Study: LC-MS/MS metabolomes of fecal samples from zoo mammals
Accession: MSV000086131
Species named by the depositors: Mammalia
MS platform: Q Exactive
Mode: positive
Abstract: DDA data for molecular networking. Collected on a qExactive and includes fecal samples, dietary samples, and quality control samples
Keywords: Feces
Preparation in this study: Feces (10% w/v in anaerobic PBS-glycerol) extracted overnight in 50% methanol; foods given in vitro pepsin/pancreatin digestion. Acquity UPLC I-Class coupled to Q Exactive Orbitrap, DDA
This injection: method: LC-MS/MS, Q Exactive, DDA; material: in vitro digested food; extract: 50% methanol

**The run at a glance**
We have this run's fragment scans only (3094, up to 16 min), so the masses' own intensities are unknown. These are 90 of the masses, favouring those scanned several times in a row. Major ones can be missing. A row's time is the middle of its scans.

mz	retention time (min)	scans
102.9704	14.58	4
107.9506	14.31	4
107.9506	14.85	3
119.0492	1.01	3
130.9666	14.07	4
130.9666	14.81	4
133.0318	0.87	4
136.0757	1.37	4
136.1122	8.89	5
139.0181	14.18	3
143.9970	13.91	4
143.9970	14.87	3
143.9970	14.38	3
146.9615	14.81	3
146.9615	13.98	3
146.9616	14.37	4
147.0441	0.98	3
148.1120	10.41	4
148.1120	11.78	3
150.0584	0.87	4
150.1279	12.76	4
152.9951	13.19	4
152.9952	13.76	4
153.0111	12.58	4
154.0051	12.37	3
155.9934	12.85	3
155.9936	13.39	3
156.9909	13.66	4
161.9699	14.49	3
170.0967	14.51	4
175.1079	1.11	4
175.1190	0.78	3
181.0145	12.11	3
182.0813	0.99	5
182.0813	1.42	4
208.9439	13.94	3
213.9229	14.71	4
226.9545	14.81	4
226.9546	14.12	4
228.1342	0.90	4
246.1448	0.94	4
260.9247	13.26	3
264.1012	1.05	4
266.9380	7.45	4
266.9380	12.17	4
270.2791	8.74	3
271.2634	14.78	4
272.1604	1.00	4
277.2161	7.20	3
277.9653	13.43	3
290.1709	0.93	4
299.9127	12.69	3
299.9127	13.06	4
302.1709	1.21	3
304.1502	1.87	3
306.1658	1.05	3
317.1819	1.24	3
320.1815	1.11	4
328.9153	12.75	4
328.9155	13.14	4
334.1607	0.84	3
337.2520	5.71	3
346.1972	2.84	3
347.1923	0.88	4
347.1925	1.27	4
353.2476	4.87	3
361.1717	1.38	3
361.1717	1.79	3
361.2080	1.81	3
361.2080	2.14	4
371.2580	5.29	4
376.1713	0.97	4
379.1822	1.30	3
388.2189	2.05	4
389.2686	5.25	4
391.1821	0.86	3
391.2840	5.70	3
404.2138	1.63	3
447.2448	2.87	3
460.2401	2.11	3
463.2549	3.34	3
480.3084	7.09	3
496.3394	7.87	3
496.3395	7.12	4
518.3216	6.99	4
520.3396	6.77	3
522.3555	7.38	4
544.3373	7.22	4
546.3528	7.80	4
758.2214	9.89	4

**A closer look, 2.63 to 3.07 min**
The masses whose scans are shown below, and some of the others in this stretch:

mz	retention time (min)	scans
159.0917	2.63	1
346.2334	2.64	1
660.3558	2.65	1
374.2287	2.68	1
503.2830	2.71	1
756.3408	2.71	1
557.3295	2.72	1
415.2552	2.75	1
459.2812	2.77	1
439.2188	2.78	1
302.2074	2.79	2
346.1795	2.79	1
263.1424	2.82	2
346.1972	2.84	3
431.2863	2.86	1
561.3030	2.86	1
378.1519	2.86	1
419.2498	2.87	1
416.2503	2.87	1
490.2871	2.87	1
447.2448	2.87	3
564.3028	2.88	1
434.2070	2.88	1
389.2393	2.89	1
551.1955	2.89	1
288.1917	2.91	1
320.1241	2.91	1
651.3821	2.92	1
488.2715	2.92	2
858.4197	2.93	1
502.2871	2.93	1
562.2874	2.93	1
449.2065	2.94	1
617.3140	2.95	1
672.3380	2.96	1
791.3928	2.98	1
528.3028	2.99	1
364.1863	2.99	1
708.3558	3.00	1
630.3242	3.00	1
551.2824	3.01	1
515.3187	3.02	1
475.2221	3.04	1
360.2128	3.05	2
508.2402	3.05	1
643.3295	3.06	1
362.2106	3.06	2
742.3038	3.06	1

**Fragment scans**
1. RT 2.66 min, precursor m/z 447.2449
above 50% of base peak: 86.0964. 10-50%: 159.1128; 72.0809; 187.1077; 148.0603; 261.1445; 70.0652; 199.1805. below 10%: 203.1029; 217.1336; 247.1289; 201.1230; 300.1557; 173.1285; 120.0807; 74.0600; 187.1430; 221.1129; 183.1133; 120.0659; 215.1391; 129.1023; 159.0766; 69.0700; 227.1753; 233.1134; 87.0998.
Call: Likely formula C19H34N4O8 ([M+H]+, ion C19H35N4O8+). Confidence 0.93. Likely class: Polypeptides. A better scan would help confirm this.

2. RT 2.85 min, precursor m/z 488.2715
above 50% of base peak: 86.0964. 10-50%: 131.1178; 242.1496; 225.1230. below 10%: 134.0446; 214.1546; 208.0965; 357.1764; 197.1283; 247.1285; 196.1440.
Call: Assigned product ions: 242.1496 C11H20N3O3+, 225.1230 C11H17N2O3+, 214.1546 C10H20N3O2+, 134.0446 C4H8NO4+, 131.1178 C6H15N2O+, 86.0964 C5H12N+. Ion formula probably C21H38N5O8+. Confidence 0.70.

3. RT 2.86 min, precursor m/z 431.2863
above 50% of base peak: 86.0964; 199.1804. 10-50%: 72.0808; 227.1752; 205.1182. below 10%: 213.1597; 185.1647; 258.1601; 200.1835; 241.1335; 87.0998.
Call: Fragments: 227.1752 C12H23N2O2+, 213.1597 C11H21N2O2+, 205.1182 C8H17N2O4+, 199.1804 C11H23N2O+, 86.0964 C5H12N+, 72.0808 C4H10N+. Likely formula C20H38N4O6 ([M+H]+, ion C20H39N4O6+). Confidence 0.94. Likely class: Polypeptides.

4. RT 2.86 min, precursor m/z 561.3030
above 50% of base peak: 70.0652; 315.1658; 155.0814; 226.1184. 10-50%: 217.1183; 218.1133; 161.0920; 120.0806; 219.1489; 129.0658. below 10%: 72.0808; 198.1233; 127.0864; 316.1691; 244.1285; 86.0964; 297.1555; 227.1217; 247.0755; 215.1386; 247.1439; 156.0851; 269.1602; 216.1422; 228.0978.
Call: Peaks explained: 315.1658 C13H23N4O5+, 70.0652 C4H8N+. Likely formula C27H40N6O7 ([M+H]+, ion C27H41N6O7+). Confidence 0.82.

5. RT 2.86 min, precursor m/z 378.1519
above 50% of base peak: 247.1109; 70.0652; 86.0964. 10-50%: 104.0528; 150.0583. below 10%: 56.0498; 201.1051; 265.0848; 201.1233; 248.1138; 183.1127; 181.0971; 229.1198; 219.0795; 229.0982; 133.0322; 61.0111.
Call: Assigned product ions: 247.1109 C10H19N2O3S+, 70.0652 C4H8N+. Likely formula C15H27N3O4S2 ([M+H]+, ion C15H28N3O4S2+). Confidence 0.81. Likely class: Carboxylic acids and derivatives.
Structure candidates for C15H27N3O4S2 [M+H]+, most likely first: 39% Met-Pro-Met, CSCCC(N)C(=O)N1CCCC1C(=O)NC(CCSC)C(=O)O; 14% Pro-Met-Met, CSCCC(NC(=O)C(CCSC)NC(=O)C1CCCN1)C(=O)O; 12% Met-Met-Pro, CSCCC(N)C(=O)NC(CCSC)C(=O)N1CCCC1C(=O)O; 35% other

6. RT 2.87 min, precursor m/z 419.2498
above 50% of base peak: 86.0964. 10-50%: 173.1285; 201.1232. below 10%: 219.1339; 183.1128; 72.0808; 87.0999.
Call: Likely formula C18H34N4O7 ([M+H]+, ion C18H35N4O7+). Confidence 0.97.

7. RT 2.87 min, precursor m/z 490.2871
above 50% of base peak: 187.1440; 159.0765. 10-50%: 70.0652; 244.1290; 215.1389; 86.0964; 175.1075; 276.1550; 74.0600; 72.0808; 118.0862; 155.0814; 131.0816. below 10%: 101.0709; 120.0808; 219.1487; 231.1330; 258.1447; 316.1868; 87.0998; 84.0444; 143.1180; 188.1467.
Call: Fragments: 244.1290 C10H18N3O4+, 187.1440 C9H19N2O2+, 159.0765 C6H11N2O3+, 70.0652 C4H8N+. Likely formula C21H39N5O8 ([M+H]+, ion C21H40N5O8+). Confidence 0.80.
Structure candidates for C21H39N5O8 [M+H]+, most likely first: 10% CCC(C)C(NC(=O)C(N)C(C)O)C(=O)NCC(=O)NC(C(=O)NC(C(=O)O)C(C)C)C(C)O (in silico); 90% other

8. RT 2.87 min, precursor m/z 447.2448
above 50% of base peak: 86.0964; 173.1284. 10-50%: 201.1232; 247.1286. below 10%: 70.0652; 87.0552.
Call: Assigned ions: 201.1232 C9H17N2O3+, 173.1284 C8H17N2O2+, 86.0964 C5H12N+. Likely formula C19H34N4O8 ([M+H]+, ion C19H35N4O8+). Confidence 1.00.

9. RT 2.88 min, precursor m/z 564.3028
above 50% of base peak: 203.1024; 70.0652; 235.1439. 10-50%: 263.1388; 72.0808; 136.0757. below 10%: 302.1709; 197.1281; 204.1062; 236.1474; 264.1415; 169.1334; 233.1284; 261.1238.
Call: Fragments: 263.1388 C14H19N2O3+, 235.1439 C13H19N2O2+, 203.1024 C8H15N2O4+, 70.0652 C4H8N+. Ion formula probably C27H42N5O8+. Confidence 0.56.

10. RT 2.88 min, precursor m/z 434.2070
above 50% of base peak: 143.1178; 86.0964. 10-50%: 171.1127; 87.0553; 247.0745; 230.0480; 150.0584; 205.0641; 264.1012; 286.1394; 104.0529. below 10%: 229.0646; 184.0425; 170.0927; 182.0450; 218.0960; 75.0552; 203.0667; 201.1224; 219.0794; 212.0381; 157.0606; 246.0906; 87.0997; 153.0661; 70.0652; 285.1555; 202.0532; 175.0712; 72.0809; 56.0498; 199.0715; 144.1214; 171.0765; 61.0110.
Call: Peaks explained: 171.1127 C8H15N2O2+, 143.1178 C7H15N2O+, 87.0553 C3H7N2O+, 86.0964 C5H12N+. Likely formula C17H31N5O6S ([M+H]+, ion C17H32N5O6S+). Confidence 0.80.

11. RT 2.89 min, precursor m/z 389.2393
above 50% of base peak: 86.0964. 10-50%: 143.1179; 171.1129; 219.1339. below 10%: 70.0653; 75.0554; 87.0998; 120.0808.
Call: Likely formula C17H32N4O6 ([M+H]+, ion C17H33N4O6+). Confidence 0.98. Likely class: Polypeptides.

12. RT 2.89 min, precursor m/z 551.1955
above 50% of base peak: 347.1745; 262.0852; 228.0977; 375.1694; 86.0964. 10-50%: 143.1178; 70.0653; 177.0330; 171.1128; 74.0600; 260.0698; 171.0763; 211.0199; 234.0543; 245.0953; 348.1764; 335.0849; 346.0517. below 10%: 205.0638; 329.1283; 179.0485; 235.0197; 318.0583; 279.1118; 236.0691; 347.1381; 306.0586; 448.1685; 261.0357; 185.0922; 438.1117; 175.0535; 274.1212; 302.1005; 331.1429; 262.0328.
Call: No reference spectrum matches. Formula candidates: C28H31N4O6S+, score 0.23. By mass alone: 171.1128 C8H15N2O2+, 143.1178 C7H15N2O+, 86.0964 C5H12N+, 74.0600 C3H8NO+, 70.0653 C4H8N+.

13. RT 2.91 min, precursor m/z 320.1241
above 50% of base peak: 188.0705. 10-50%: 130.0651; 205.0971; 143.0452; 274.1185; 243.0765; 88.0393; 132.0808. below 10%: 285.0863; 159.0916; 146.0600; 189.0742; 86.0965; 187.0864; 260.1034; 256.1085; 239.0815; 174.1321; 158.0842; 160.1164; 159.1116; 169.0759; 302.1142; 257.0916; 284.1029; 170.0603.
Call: Assigned product ions: 188.0705 C11H10NO2+, 130.0651 C9H8N+. [M+H]+ of C15H17N3O5; a weak lead is aspartyltryptophan, NC(CC(=O)O)C(=O)NC(Cc1c[nH]c2ccccc12)C(=O)O or something close to it. Confidence 0.55. Likely class: Carboxylic acids and derivatives.

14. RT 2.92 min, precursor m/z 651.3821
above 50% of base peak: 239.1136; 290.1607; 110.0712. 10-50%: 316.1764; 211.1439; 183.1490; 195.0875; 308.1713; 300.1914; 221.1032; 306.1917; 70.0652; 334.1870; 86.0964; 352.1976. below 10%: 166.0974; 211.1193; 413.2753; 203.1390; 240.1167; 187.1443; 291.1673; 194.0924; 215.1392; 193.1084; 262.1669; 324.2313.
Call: Peaks explained: 290.1607 C14H20N5O2+, 239.1136 C10H15N4O3+. Likely formula C30H50N8O8 ([M+H]+, ion C30H51N8O8+). Confidence 0.76.
Structure candidates for C30H50N8O8 [M+H]+, most likely first: 20% CCC(C)C(NC(=O)C1CCCN1C(=O)C(CC(C)C)NC(=O)C(Cc1cnc[nH]1)NC(=O)C(N)C(C)O)C(=O)NC(C)C(=O)O (in silico); 80% other

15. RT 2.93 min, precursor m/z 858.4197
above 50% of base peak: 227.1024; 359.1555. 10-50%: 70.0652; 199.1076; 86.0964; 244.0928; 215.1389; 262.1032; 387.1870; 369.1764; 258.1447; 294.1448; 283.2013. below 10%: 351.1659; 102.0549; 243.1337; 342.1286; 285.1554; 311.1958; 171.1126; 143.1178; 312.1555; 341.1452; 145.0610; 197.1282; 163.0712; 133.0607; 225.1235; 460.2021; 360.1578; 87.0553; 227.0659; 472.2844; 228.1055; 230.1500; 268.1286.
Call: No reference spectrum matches. No formula scored well. By mass alone: 171.1126 C8H15N2O2+, 143.1178 C7H15N2O+, 102.0549 C4H8NO2+, 86.0964 C5H12N+, 70.0652 C4H8N+.

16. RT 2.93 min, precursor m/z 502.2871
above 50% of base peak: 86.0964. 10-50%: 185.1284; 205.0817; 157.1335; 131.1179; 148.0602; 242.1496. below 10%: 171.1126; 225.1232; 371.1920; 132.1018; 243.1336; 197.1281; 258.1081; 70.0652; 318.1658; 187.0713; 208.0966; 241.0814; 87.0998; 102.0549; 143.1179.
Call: Fragment formulas: 205.0817 C7H13N2O5+, 185.1284 C9H17N2O2+, 157.1335 C8H17N2O+, 86.0964 C5H12N+. Likely formula C22H39N5O8 ([M+H]+, ion C22H40N5O8+). Confidence 0.78.

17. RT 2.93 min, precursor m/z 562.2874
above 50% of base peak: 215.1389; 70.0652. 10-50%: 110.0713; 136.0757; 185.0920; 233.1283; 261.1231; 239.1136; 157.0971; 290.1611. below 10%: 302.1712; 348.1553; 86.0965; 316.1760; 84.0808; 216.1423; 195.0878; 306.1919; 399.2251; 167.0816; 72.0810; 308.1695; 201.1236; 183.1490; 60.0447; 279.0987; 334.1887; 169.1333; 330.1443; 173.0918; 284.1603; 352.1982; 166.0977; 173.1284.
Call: Assigned ions: 215.1389 C10H19N2O3+, 70.0652 C4H8N+. Likely formula C27H39N5O8 ([M+H]+, ion C27H40N5O8+). Confidence 0.77.

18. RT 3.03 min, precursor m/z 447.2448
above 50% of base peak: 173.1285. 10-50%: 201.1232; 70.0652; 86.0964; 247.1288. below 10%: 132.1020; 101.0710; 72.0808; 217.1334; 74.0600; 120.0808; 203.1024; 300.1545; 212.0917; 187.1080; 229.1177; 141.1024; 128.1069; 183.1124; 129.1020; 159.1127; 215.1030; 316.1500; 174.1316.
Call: Peaks explained: 201.1232 C9H17N2O3+, 173.1285 C8H17N2O2+. Likely formula C19H34N4O8 ([M+H]+, ion C19H35N4O8+). Confidence 0.93.

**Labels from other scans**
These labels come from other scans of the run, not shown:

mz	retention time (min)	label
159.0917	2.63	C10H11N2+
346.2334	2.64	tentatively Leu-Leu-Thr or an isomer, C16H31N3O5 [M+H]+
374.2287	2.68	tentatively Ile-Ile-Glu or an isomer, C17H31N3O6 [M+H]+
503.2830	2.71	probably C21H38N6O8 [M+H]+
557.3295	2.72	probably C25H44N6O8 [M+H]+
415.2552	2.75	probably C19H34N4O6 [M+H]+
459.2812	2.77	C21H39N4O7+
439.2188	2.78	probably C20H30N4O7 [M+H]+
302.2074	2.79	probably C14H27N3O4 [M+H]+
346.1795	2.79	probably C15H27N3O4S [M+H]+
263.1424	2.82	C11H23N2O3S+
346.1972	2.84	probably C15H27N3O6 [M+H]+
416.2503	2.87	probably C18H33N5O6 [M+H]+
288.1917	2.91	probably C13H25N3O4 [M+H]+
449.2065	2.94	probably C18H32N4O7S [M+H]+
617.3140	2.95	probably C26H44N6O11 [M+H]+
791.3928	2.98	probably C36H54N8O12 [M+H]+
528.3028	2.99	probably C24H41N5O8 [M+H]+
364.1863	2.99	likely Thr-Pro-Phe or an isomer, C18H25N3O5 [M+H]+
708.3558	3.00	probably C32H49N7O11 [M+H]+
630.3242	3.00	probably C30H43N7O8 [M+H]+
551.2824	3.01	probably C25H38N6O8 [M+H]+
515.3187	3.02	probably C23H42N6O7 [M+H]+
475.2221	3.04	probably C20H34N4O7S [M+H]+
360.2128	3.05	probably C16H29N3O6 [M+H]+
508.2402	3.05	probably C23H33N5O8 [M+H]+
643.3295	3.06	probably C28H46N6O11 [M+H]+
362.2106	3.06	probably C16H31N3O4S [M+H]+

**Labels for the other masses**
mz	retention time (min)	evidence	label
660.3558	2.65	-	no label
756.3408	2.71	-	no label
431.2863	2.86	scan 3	probably C20H38N4O6 [M+H]+
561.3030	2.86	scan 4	probably C27H40N6O7 [M+H]+
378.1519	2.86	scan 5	probably C15H27N3O4S2 [M+H]+
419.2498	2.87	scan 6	probably C18H34N4O7 [M+H]+
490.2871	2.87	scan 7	probably C21H39N5O8 [M+H]+
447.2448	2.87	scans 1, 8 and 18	probably C19H34N4O8 [M+H]+
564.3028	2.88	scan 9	tentatively C27H42N5O8+
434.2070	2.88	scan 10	probably C17H31N5O6S [M+H]+
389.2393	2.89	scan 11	probably C17H32N4O6 [M+H]+
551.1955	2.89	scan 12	no label
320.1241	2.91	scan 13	tentatively aspartyltryptophan or an isomer, C15H17N3O5 [M+H]+
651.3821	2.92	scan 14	probably C30H50N8O8 [M+H]+
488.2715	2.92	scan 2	tentatively C21H38N5O8+
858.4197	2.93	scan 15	no label
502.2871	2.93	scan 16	probably C22H39N5O8 [M+H]+
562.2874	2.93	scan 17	probably C27H39N5O8 [M+H]+
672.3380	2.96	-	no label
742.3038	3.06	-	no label